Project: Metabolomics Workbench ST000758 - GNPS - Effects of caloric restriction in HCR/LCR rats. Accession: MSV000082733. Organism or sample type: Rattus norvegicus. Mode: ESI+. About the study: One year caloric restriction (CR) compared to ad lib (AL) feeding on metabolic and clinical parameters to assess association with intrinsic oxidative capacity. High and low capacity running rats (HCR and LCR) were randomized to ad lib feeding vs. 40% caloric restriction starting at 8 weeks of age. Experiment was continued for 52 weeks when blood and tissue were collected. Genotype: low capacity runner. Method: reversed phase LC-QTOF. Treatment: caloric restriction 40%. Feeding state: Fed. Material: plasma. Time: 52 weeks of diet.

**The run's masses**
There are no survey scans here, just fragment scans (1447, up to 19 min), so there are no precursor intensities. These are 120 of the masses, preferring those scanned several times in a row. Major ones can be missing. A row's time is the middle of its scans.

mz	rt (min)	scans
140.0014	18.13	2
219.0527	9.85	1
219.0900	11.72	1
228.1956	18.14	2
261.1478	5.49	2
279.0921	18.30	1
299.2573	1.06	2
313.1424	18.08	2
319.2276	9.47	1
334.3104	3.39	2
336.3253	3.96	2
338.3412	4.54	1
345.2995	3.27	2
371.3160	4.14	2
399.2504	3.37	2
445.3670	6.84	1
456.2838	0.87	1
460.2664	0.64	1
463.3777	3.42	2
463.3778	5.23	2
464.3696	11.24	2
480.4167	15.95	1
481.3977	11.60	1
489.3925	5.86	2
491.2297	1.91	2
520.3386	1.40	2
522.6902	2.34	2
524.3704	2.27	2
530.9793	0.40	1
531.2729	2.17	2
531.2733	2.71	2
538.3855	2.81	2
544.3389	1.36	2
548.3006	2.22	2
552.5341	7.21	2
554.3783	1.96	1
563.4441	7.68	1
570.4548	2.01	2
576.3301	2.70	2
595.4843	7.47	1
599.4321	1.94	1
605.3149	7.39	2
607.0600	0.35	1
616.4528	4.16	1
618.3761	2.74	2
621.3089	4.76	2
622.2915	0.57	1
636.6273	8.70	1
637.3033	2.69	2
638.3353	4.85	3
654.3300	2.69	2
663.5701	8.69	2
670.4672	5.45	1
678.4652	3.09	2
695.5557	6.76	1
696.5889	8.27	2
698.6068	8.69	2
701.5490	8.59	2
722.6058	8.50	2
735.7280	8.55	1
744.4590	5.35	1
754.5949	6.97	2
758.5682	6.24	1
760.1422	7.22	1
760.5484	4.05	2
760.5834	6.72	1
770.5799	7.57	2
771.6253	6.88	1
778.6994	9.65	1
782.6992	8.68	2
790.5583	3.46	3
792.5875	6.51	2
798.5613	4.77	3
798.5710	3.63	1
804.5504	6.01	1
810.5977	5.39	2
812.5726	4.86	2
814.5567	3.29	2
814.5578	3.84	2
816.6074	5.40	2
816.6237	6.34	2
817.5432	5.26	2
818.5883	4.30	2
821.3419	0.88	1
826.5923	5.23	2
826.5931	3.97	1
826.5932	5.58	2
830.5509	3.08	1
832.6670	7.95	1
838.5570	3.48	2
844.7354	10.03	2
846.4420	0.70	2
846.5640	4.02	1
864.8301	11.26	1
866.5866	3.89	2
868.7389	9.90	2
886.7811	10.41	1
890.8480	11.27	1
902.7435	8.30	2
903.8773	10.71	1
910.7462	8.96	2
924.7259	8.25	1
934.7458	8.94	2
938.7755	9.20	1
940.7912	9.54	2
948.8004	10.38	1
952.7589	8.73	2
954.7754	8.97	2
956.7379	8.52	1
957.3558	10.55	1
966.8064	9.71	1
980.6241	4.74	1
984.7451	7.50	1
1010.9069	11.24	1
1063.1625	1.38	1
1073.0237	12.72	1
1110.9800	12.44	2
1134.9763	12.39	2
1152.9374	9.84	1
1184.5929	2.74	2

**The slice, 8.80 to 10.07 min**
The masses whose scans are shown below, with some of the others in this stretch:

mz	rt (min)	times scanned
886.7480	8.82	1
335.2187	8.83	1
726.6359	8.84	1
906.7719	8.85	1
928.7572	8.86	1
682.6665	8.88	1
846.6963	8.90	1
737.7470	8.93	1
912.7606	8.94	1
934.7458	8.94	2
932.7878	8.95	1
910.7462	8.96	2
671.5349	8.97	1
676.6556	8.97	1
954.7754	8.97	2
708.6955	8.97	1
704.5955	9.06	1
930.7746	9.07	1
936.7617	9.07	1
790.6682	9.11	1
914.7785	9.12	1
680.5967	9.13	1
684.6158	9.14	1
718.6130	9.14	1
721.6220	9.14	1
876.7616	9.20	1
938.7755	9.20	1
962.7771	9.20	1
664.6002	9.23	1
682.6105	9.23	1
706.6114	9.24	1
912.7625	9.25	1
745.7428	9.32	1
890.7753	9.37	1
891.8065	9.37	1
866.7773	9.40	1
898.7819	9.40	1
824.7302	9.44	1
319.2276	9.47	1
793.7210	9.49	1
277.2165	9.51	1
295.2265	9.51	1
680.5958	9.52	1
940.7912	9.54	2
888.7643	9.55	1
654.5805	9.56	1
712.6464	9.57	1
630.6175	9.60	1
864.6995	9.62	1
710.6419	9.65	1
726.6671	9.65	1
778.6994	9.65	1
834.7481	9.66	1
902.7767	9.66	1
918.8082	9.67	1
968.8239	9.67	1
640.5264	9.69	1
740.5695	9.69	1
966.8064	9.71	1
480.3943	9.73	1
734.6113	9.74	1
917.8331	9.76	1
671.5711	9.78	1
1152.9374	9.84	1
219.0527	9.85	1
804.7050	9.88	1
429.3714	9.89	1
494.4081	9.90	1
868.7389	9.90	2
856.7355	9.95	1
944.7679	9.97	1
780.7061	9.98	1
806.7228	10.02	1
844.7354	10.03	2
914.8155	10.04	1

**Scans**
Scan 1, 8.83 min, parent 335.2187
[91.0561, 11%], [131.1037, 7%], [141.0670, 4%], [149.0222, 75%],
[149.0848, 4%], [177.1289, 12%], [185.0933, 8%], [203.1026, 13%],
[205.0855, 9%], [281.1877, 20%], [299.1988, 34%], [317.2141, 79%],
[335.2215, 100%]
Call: The ion is C20H31O4+. This scan alone may not settle the call.

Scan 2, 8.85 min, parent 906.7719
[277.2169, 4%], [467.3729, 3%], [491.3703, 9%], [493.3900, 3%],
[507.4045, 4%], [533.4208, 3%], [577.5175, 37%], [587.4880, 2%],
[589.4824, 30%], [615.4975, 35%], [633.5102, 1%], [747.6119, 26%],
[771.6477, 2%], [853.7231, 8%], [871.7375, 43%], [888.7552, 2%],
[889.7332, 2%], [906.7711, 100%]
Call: Tentative composition C55H104NO8+.
Peak formulas, by exact mass: 906.7711: C55H104NO8+ (precursor) | 871.7375: C55H99O7+ (loss of H2O + NH3) | 853.7231: C55H97O6+ (loss of 2 H2O + NH3) | 747.6119: C46H83O7+ | 589.4824: C37H65O5+ | 587.4880: C34H67O7+ | 577.5175: C37H69O4+ | 533.4208: C33H57O5+ | 507.4045: C31H55O5+ | 493.3900: C30H53O5+ | 467.3729: C28H51O5+ | 277.2169: C18H29O2+

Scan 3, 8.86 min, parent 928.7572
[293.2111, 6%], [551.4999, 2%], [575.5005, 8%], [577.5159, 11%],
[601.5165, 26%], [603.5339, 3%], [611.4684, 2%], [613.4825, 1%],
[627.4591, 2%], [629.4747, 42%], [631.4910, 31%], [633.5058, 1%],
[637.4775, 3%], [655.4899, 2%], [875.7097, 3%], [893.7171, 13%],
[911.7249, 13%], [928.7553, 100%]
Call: The ion is C55H103NNaO8+. This ion alone may not settle the call. Estimated probability 0.97.
Peak formulas, by exact mass: 928.7553: C55H103NNaO8+ (precursor) | 655.4899: C39H68NaO6+ | 629.4747: C37H66NaO6+ | 627.4591: C37H64NaO6+ | 611.4684: C37H64NaO5+

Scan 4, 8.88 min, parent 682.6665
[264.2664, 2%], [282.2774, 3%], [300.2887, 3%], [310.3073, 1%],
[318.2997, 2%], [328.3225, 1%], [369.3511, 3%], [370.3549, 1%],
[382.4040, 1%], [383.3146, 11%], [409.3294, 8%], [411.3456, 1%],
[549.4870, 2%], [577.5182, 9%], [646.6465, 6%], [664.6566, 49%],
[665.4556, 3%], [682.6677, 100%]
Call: A weak lead: Cer 43:0;O3, C43H87NO4, [M+H]+. Estimated probability 0.54.
Peak formulas, by exact mass: 682.6677: C43H88NO4+ (precursor) | 664.6566: C43H86NO3+ (loss of H2O) | 646.6465: C43H84NO2+ (loss of 2 H2O) | 369.3511: C27H45+ | 300.2887: C18H38NO2+

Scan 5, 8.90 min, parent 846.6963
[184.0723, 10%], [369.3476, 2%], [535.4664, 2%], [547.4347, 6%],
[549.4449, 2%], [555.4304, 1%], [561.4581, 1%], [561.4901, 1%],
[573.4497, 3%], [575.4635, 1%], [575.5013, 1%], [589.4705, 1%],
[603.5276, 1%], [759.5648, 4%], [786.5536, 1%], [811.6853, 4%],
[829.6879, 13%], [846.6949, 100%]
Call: PC 40:0, C48H96NO8P, [M+H]+; phosphatidylcholine by its class-specific fragments.
Peak formulas, by exact mass: 846.6949: C48H97NO8P+ (precursor) | 184.0723: C5H15NO4P+

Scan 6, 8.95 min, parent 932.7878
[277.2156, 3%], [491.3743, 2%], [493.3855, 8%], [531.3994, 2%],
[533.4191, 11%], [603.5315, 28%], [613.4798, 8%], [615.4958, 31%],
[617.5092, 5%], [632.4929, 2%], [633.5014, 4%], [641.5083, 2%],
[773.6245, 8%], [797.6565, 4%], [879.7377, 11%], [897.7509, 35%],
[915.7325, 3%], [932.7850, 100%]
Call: The ion is C57H106NO8+. Estimated probability 1.00.
Peak formulas, by exact mass: 932.7850: C57H106NO8+ (precursor) | 897.7509: C57H101O7+ (loss of H2O + NH3) | 773.6245: C48H85O7+ | 633.5014: C38H67NO6+• | 632.4929: C38H66NO6+ | 615.4958: C39H67O5+ | 603.5315: C39H71O4+ | 533.4191: C33H57O5+ | 493.3855: C37H49+ | 491.3743: C30H51O5+ | 277.2156: C18H29O2+

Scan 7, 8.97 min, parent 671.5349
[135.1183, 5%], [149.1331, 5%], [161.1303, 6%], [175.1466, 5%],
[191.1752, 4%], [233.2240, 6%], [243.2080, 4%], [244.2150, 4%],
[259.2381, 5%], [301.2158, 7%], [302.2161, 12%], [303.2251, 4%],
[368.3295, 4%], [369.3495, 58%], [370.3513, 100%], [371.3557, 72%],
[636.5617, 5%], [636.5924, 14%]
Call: The ion is C44H72NaO3+. This ion alone may not settle the call.

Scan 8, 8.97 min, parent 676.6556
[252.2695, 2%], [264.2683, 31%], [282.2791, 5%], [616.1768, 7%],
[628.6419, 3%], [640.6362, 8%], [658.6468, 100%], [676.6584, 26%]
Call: The fragments point to ceramide: Cer 18:1;O2/26:1, C44H85NO3, [M+H]+.
Peak formulas, by exact mass: 676.6584: C44H86NO3+ (precursor) | 658.6468: C44H84NO2+ (loss of H2O) | 640.6362: C44H82NO+ (loss of 2 H2O) | 282.2791: C18H36NO+ | 264.2683: C18H34N+

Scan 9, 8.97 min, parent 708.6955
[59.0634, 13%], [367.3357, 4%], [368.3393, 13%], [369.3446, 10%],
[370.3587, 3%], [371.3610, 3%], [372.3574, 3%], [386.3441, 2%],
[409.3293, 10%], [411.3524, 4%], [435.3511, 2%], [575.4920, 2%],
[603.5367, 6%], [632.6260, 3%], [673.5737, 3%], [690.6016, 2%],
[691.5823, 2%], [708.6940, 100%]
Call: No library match. No formula scored well.

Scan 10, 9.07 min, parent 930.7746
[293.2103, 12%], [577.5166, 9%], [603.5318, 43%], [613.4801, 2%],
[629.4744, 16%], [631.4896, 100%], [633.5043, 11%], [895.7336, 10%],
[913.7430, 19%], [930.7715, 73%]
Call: Tentative composition C57H104NO8+.
Peak formulas, by exact mass: 930.7715: C57H104NO8+ (precursor) | 895.7336: C57H99O7+ (loss of H2O + NH3) | 631.4896: C39H67O6+ | 629.4744: C39H65O6+ | 603.5318: C39H71O4+ | 577.5166: C37H69O4+ | 293.2103: C18H29O3+

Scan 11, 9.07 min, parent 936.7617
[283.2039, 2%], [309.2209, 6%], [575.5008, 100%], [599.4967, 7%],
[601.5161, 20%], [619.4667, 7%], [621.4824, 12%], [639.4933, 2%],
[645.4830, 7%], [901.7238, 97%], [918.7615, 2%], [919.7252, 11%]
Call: The ion is C57H103NNaO7+. This ion alone may not settle the call. Estimated probability 0.95.
Peak formulas, by exact mass: 621.4824: C39H66NaO4+ | 619.4667: C39H64NaO4+

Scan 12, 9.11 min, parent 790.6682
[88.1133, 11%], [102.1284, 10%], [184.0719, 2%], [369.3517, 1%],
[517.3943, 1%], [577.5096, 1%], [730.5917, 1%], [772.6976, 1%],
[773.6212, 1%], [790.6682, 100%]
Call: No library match. No formula scored well. By mass alone: 102.1284 C6H16N+, 88.1133 C5H14N+.

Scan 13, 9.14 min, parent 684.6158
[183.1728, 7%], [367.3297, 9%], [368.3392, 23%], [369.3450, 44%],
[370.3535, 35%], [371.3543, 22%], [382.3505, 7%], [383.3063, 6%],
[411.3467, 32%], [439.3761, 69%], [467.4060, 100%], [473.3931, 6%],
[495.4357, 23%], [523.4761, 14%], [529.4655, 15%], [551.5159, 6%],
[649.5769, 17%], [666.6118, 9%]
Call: Level 3: TG 38:0 | C41H78O6 | [M+NH4]+. Sum composition; the individual chains are not resolved.
Peak formulas, by exact mass: 649.5769: C41H77O5+ (loss of H2O + NH3) | 551.5159: C39H67O+ | 523.4761: C33H63O4+ | 439.3761: C27H51O4+ | 411.3467: C25H47O4+ | 371.3543: C23H47O3+

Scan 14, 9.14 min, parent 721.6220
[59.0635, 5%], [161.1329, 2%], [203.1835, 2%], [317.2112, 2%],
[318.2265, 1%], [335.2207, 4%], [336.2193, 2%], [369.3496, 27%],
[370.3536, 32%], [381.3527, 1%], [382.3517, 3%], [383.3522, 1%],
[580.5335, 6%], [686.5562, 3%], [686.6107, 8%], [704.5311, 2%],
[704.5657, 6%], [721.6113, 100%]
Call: The ion is C47H81N2O3+. This ion alone may not settle the call. Estimated probability 0.92.
Peak formulas, by exact mass: 686.6107: C47H78N2O+• | 580.5335: C39H68N2O+• | 317.2112: C20H29O3+ | 161.1329: C12H17+

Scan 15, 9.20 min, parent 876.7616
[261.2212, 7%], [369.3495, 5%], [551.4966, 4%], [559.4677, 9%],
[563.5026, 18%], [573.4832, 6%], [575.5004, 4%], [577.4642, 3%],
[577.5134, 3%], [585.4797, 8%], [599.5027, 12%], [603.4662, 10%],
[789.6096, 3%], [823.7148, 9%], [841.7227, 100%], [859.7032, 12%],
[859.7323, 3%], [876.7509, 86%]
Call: Tentative composition C54H102NO7+.

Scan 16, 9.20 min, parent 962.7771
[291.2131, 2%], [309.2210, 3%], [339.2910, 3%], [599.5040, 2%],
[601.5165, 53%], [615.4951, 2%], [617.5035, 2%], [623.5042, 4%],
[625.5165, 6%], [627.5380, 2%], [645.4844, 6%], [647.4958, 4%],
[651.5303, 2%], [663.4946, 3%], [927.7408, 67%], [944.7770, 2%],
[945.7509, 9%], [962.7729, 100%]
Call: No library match. No formula scored well. Mass differences fit NH3 to 945.7509, H2O + NH3 to 927.7408.

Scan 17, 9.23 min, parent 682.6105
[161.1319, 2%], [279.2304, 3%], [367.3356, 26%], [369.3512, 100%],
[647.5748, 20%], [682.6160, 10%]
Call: The ion is C45H80NO3+. Estimated probability 1.00.
Peak formulas, by exact mass: 682.6160: C45H80NO3+ (precursor) | 647.5748: C45H75O2+ (loss of H2O + NH3) | 369.3512: C27H45+ | 367.3356: C27H43+

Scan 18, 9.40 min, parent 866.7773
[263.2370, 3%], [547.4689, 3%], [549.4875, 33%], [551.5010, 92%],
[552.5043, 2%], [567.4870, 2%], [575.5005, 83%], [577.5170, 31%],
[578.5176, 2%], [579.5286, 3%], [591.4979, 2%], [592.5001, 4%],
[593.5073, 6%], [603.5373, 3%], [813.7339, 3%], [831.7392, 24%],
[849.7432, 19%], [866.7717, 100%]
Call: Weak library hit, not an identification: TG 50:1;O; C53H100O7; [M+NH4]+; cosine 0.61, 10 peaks. No formula scored well. Mass differences fit H2O + NH3 to 831.7392.

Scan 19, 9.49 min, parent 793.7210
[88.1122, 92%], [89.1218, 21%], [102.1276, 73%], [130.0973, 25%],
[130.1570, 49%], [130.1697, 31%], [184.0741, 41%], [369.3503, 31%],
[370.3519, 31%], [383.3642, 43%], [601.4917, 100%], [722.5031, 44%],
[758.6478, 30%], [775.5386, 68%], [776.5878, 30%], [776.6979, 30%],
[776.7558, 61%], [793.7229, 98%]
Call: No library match. No formula scored well. Mass differences fit NH3 to 776.6979. By mass alone: 130.0973 C5H12N3O+, 102.1276 C6H16N+, 88.1122 C5H14N+.

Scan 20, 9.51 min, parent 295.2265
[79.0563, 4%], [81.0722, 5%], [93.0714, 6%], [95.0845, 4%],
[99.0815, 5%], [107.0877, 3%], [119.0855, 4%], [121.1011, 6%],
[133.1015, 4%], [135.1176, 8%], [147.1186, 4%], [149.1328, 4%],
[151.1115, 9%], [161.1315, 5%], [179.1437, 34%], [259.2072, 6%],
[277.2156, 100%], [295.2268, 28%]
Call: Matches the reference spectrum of FA 18:3;O: C18H30O3, ion [M+H]+.
Peak formulas, by exact mass: 295.2268: C18H31O3+ (precursor) | 277.2156: C18H29O2+ (loss of H2O) | 259.2072: C18H27O+ (loss of 2 H2O) | 179.1437: C12H19O+ | 151.1115: C10H15O+ | 149.1328: C11H17+ | 135.1176: C10H15+ | 133.1015: C10H13+ | 121.1011: C9H13+ | 119.0855: C9H11+ | 99.0815: C6H11O+ | 95.0845: C7H11+

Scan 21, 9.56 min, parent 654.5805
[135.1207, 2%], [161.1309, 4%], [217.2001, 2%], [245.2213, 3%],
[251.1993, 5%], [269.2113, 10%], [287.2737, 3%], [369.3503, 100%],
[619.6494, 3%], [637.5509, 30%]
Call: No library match. Candidate ion formulas, none certain: C38H76N3O5+, score 0.27.

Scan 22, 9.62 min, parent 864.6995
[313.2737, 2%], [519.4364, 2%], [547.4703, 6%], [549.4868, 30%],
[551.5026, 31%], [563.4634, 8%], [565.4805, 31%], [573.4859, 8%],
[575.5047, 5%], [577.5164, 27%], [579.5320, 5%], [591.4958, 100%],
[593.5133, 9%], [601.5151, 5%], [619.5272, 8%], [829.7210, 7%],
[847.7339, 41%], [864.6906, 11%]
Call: Tentative composition C55H94NO6+.
Peak formulas, by exact mass: 619.5272: C39H71O5+ | 593.5133: C37H69O5+ | 591.4958: C37H67O5+ | 579.5320: C37H71O4+ | 577.5164: C37H69O4+ | 575.5047: C37H67O4+ | 573.4859: C37H65O4+ | 565.4805: C35H65O5+ | 551.5026: C35H67O4+ | 549.4868: C35H65O4+ | 547.4703: C35H63O4+

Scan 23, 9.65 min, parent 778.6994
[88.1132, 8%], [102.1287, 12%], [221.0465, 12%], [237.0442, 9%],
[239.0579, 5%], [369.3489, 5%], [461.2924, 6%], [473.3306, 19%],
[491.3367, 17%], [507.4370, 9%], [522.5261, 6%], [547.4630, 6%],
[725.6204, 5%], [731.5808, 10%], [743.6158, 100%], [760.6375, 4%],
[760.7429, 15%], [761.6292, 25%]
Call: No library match. No formula scored well. By mass alone: 102.1287 C6H16N+, 88.1132 C5H14N+.

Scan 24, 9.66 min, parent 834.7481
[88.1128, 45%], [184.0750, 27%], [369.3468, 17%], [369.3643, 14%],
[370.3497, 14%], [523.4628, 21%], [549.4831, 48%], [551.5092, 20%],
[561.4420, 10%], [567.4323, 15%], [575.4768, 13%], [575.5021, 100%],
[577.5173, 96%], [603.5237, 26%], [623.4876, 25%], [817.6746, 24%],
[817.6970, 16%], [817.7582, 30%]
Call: Tentative composition C52H100NO6+. Estimated probability 0.87.
Peak formulas, by exact mass: 817.7582: C52H99NO5+• | 603.5237: C38H69NO4+• | 577.5173: C37H69O4+ | 575.5021: C37H67O4+ | 370.3497: C26H44N+ | 184.0750: C12H10NO+

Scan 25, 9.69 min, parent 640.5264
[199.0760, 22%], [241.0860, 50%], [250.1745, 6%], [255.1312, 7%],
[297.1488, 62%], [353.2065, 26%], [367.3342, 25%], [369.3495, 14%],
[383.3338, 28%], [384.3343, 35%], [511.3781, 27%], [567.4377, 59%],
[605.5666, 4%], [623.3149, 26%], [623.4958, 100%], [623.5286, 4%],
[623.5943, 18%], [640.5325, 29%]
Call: C41H70NO4+; most likely C41H66O4 as [M+NH4]+. No structure assigned. Estimated probability 0.93.
Peak formulas, by exact mass: 640.5325: C41H70NO4+ (precursor) | 567.4377: C37H59O4+ (loss of C4H11N) | 511.3781: C33H51O4+ | 383.3338: C27H43O+ | 369.3495: C27H45+ | 367.3342: C27H43+ | 297.1488: C19H21O3+ | 241.0860: C15H13O3+ | 199.0760: C13H11O2+

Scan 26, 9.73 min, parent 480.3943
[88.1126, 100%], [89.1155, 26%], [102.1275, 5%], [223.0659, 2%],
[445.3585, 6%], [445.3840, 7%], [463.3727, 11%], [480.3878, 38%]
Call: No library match. No formula scored well. By mass alone: 102.1275 C6H16N+, 88.1126 C5H14N+.

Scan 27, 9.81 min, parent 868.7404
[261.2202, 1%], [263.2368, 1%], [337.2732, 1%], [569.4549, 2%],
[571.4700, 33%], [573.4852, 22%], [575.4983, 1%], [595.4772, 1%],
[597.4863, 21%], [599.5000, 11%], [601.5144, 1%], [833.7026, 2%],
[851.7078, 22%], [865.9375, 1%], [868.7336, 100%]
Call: Level 3: TG 52:6 | C55H94O6 | [M+NH4]+. Sum composition; the individual chains are not resolved.
Peak formulas, by exact mass: 868.7336: C55H98NO6+ (precursor) | 851.7078: C55H95O6+ (loss of NH3) | 833.7026: C55H93O5+ (loss of H2O + NH3) | 599.5000: C39H67O4+ | 597.4863: C39H65O4+ | 573.4852: C37H65O4+ | 571.4700: C37H63O4+ | 569.4549: C37H61O4+ | 261.2202: C18H29O+

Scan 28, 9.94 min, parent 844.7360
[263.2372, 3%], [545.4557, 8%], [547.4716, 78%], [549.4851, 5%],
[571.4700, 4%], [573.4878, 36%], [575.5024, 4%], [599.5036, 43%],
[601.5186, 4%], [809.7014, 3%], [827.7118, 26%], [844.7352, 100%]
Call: [M+NH4]+ of TG 50:4, C53H94O6 (rule-based lipid annotation).
Peak formulas, by exact mass: 844.7352: C53H98NO6+ (precursor) | 827.7118: C53H95O6+ (loss of NH3) | 601.5186: C39H69O4+ | 599.5036: C39H67O4+ | 575.5024: C37H67O4+ | 573.4878: C37H65O4+ | 571.4700: C37H63O4+ | 549.4851: C35H65O4+ | 547.4716: C35H63O4+ | 545.4557: C35H61O4+

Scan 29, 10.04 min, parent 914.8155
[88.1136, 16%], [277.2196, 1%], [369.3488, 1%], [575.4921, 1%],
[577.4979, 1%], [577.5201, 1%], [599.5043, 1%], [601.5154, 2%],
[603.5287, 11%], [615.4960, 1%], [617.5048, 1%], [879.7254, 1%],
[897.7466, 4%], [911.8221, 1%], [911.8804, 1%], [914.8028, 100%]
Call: Tentative composition C58H108NO6+. The call may need more than this one scan.

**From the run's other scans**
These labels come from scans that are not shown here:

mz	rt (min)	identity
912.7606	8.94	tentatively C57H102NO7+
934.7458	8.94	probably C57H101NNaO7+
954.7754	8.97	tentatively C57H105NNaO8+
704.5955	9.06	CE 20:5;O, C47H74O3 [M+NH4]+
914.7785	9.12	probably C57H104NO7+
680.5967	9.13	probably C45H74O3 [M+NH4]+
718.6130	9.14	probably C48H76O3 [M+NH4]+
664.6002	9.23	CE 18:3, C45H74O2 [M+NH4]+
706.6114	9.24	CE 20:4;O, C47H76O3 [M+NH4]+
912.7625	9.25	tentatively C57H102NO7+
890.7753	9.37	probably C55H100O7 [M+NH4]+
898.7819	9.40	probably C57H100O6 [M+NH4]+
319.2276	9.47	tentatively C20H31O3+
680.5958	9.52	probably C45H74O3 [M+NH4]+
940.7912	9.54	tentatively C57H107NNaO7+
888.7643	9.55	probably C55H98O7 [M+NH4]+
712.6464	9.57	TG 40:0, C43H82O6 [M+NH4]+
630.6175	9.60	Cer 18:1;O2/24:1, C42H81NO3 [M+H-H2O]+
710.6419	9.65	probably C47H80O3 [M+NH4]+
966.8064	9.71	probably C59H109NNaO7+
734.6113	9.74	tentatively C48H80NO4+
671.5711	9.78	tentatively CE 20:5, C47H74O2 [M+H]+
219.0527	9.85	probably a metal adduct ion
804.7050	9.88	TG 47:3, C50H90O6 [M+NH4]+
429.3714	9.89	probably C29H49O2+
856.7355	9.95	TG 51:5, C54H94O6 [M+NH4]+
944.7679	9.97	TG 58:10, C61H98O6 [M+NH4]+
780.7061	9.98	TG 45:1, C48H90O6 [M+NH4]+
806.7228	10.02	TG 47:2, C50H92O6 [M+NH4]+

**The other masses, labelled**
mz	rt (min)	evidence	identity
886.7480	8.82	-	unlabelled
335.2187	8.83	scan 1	probably C20H31O4+
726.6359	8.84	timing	probably [M+2Na-H]+ of the molecule that gives 682.6665 (tentatively Cer 43:0;O3)
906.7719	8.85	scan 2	tentatively C55H104NO8+
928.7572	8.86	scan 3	probably C55H103NNaO8+
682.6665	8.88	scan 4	tentatively Cer 43:0;O3, C43H87NO4 [M+H]+
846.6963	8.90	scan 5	PC 40:0, C48H96NO8P [M+H]+
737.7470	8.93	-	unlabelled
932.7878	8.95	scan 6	C57H106NO8+
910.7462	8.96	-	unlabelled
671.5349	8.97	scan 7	probably C44H72NaO3+
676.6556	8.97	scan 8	Cer 18:1;O2/26:1, C44H85NO3 [M+H]+
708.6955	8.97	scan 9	unlabelled
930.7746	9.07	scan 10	tentatively C57H104NO8+
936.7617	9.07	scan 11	probably C57H103NNaO7+
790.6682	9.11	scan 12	unlabelled
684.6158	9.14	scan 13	TG 38:0, C41H78O6 [M+NH4]+
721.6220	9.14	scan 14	probably C47H81N2O3+
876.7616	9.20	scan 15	tentatively C54H102NO7+
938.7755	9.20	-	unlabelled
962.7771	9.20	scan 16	unlabelled
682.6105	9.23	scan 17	C45H80NO3+
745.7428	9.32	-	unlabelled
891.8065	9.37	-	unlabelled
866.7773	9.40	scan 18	unlabelled
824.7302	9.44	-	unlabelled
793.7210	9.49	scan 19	unlabelled
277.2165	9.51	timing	probably [M+H-H2O]+ of the molecule that gives 295.2265 (putatively FA 18:3;O)
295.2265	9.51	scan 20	putatively FA 18:3;O, C18H30O3 [M+H]+
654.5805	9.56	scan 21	unlabelled
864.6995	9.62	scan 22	tentatively C55H94NO6+
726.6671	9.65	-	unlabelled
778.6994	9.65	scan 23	unlabelled
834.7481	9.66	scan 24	tentatively C52H100NO6+
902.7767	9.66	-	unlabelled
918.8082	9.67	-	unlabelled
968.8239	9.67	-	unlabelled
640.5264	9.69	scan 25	probably C41H66O4 [M+NH4]+
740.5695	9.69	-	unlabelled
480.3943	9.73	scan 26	unlabelled
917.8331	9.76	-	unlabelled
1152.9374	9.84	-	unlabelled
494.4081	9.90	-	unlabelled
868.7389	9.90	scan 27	TG 52:6, C55H94O6 [M+NH4]+
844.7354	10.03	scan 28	TG 50:4, C53H94O6 [M+NH4]+
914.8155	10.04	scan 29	tentatively C58H108NO6+

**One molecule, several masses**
- At 8.88 min, 2 masses probably come from one molecule, tentatively Cer 43:0;O3 (C43H87NO4): 682.6665 [M+H]+ and 726.6359 [M+2Na-H]+.
- At 9.51 min, 2 masses probably come from one molecule, putatively FA 18:3;O (C18H30O3): 295.2265 [M+H]+ and 277.2165 [M+H-H2O]+.